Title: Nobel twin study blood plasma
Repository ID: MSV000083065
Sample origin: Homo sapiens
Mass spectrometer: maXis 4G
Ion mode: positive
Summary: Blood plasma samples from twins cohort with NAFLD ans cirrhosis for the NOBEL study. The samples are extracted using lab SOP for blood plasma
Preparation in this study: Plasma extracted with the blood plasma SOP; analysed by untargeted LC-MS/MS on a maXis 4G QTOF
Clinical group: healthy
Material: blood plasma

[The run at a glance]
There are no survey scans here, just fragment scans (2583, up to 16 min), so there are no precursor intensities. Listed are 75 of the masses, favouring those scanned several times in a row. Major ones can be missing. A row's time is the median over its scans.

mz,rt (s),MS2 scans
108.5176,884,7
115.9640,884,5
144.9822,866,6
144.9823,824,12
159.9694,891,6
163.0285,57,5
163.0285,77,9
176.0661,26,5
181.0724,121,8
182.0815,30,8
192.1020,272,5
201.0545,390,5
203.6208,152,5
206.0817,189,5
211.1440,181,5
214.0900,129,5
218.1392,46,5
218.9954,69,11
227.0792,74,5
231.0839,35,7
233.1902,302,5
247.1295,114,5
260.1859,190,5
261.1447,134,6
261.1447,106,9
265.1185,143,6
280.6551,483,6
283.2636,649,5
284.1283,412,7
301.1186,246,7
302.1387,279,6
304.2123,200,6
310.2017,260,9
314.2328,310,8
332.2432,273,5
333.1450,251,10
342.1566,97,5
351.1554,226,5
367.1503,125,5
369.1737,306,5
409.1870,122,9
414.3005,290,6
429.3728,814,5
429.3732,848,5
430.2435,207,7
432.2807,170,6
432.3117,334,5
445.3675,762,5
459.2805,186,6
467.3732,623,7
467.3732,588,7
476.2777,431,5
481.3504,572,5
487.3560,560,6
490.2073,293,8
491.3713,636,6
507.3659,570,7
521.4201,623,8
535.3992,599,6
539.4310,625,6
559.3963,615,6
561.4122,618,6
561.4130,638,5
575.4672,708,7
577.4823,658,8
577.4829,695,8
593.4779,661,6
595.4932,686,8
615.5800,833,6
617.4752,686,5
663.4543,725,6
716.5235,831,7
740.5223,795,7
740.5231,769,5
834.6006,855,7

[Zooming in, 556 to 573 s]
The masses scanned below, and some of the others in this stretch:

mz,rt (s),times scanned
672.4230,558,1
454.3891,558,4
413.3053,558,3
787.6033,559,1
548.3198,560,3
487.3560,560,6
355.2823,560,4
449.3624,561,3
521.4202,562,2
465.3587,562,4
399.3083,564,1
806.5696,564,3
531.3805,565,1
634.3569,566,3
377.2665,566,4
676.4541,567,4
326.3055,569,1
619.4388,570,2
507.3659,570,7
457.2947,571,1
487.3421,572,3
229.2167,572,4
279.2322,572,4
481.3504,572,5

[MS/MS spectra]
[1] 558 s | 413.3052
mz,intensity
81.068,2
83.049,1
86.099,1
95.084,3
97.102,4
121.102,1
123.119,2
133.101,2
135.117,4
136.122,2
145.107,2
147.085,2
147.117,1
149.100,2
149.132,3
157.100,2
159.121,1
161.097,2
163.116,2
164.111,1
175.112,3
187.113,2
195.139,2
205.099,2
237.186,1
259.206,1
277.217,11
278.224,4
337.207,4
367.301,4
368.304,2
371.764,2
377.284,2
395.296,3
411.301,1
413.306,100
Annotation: Ion formula C27H41O3+; adduct and structure open.
Chance of each structure for C27H40O3 [M+H]+: Calcipotriol, C=C1C(=CC=C2CCCC3(C)C2CCC3C(C)C=CC(O)C2CC2)CC(O)CC1O: 46%; CC(CCC1OC1(C)C)C1CCC2C3C4OC4C4=CC(=O)CCC4(C)C3CCC12C: 6%; CC(C)C(O)CCC(C)C1CCC2C3C=CC4=CC(=O)C5OC5C4(C)C3CCC12C: 5%; C=C1C(=CC=C2CCCC3(C)C2CCC3C(C)C=C=CC(C)(C)O)CC(O)CC1O: 5%; not listed: 38%
Assigned peaks: 395.296 C27H39O2+ (loss of H2O); 377.284 C27H37O+ (loss of 2 H2O); 367.301 C26H39O+ (loss of CH2O2); 278.224 C18H30O2+•; 277.217 C18H29O2+; 259.206 C18H27O+; 237.186 C15H25O2+; 195.139 C12H19O2+; 187.113 C13H15O+; 175.112 C12H15O+; 147.117 C11H15+; 135.117 C10H15+; 133.101 C10H13+; 121.102 C9H13+; 97.102 C7H13+; 83.049 C5H7O+

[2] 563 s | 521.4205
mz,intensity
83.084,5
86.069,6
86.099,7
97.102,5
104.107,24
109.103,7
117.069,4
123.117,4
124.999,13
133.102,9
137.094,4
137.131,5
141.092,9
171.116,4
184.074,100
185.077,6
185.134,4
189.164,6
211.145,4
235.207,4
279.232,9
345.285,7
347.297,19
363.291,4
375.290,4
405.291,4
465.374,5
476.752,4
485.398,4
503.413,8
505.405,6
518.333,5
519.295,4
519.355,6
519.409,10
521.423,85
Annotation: By mass alone: 133.102 C10H13+, 104.107 C5H14NO+, 97.102 C7H13+. Often a marker: 104.107 (choline); isomers are possible.

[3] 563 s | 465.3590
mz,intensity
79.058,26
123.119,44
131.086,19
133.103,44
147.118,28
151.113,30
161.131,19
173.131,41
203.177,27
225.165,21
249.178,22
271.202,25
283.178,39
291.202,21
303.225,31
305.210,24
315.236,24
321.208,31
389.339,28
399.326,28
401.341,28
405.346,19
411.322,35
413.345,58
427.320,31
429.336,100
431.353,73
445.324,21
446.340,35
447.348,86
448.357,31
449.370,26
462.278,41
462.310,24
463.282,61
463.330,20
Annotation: Tentative composition C28H49O5+. This scan alone may not settle the call.

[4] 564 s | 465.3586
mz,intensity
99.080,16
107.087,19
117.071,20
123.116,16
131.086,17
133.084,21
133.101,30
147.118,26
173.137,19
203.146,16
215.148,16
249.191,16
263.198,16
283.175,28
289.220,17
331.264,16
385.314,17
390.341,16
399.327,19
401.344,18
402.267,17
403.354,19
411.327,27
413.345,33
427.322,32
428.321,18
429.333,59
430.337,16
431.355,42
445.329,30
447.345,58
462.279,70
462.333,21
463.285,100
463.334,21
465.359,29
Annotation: Tentative composition C28H49O5+.

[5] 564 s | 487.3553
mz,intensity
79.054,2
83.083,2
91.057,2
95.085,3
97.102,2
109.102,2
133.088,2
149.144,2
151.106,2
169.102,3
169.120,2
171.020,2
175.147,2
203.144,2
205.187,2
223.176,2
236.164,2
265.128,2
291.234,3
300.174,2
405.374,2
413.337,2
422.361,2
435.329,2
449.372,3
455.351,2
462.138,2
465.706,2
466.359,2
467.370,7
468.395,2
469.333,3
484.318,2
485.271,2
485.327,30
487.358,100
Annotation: By mass alone: 97.102 C7H13+, 95.085 C7H11+, 79.054 C6H7+.

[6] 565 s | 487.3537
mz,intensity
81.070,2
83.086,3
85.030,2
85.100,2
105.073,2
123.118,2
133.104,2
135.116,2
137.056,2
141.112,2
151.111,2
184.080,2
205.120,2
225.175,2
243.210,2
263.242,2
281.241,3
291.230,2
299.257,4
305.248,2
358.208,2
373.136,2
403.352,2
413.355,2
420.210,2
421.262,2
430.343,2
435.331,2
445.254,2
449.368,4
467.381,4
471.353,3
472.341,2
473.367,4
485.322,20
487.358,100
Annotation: By mass alone: 83.086 C6H11+, 81.070 C6H9+.

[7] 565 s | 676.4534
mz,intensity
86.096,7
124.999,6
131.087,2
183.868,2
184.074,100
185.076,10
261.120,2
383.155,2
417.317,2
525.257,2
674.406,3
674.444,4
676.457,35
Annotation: Ion C35H67NO9P+, likely [M+H]+ of C35H66NO9P; structure open. This scan alone may not settle the call.
Assigned peaks: 676.457 C35H67NO9P+ (precursor); 184.074 C5H15NO4P+; 124.999 C2H6O4P+; 86.096 C5H12N+

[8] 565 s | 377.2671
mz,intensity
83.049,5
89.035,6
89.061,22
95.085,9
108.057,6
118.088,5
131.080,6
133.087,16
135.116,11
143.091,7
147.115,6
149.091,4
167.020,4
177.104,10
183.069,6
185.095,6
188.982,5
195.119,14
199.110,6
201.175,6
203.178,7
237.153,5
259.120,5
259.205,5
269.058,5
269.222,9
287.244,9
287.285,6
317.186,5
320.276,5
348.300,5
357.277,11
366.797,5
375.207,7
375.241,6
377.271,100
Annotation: Tentative composition C23H37O4+. This scan alone may not settle the call.

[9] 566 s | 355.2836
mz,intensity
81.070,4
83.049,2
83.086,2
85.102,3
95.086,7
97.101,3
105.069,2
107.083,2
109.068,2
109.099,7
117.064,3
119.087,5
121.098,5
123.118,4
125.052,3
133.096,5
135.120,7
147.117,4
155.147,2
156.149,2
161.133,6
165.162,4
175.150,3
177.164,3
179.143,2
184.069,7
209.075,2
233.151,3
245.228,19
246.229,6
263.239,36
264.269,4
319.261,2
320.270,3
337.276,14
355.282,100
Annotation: By mass alone: 156.149 C8H18N3+, 147.117 C11H15+, 97.101 C7H13+, 85.102 C6H13+, 83.086 C6H11+, 81.070 C6H9+.

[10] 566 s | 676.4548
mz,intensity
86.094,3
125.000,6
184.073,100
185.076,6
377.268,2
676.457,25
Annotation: Ion C35H67NO9P+, likely [M+H]+ of C35H66NO9P; structure open. Likely class: Glycerophospholipids. This scan alone may not settle the call.
Assigned peaks: 676.457 C35H67NO9P+ (precursor); 184.073 C5H15NO4P+; 125.000 C2H6O4P+

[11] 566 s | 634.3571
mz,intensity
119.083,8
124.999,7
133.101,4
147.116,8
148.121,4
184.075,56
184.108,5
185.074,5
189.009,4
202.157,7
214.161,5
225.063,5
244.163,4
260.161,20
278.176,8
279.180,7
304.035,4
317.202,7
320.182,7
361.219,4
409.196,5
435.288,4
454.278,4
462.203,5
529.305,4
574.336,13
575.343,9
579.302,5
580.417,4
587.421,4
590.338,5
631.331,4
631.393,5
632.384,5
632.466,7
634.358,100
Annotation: Precursor loses C2H4O2 to 574.336. By mass alone: 133.101 C10H13+.

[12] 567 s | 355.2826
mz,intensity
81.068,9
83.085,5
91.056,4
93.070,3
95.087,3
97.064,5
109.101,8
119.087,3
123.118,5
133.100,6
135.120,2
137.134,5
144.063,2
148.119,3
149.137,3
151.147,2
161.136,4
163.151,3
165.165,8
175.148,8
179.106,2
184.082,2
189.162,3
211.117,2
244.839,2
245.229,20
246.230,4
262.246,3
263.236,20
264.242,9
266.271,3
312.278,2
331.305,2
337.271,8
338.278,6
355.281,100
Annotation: Precursor loses H2O to 337.271, HNCO to 312.278. By mass alone: 109.101 C8H13+, 93.070 C7H9+, 83.085 C6H11+.

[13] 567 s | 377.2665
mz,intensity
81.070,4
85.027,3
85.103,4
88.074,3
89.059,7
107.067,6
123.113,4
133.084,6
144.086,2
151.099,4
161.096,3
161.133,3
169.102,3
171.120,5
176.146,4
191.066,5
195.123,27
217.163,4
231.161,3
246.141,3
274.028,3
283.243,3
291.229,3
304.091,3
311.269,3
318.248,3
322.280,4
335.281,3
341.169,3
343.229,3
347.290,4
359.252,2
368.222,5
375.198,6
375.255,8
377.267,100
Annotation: Ion formula C21H38NaO4+; adduct and structure open. Another ion of the same compound would help confirm this.

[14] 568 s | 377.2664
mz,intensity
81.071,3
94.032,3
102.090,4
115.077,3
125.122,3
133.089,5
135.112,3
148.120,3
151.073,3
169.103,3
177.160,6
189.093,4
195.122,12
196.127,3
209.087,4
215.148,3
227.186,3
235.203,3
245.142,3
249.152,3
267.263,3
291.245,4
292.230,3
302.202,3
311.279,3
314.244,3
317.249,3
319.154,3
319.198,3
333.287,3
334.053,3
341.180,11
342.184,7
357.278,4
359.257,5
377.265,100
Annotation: Ion formula C21H38NaO4+; adduct and structure open. Another ion of the same compound would help confirm this.

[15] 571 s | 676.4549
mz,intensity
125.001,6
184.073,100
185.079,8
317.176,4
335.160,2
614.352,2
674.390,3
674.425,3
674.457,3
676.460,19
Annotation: Ion C35H67NO9P+, likely [M+H]+ of C35H66NO9P; structure open. This scan alone may not settle the call.
Assigned peaks: 184.073 C5H15NO4P+

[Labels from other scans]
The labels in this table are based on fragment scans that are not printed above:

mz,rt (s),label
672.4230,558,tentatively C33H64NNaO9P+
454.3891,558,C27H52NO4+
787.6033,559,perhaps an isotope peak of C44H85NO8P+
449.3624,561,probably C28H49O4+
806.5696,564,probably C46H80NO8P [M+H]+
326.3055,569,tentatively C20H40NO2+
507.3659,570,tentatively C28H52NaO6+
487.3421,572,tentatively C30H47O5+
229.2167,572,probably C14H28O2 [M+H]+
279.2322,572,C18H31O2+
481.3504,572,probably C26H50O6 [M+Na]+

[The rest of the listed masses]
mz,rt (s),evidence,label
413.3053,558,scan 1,C27H41O3+
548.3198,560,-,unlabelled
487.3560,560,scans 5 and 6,unlabelled
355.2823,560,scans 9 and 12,unlabelled
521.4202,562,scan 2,unlabelled
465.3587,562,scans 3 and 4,tentatively C28H49O5+
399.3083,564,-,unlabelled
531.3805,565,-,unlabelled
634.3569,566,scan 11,unlabelled
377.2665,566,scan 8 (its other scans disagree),tentatively C23H37O4+
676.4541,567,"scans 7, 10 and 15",probably C35H66NO9P [M+H]+
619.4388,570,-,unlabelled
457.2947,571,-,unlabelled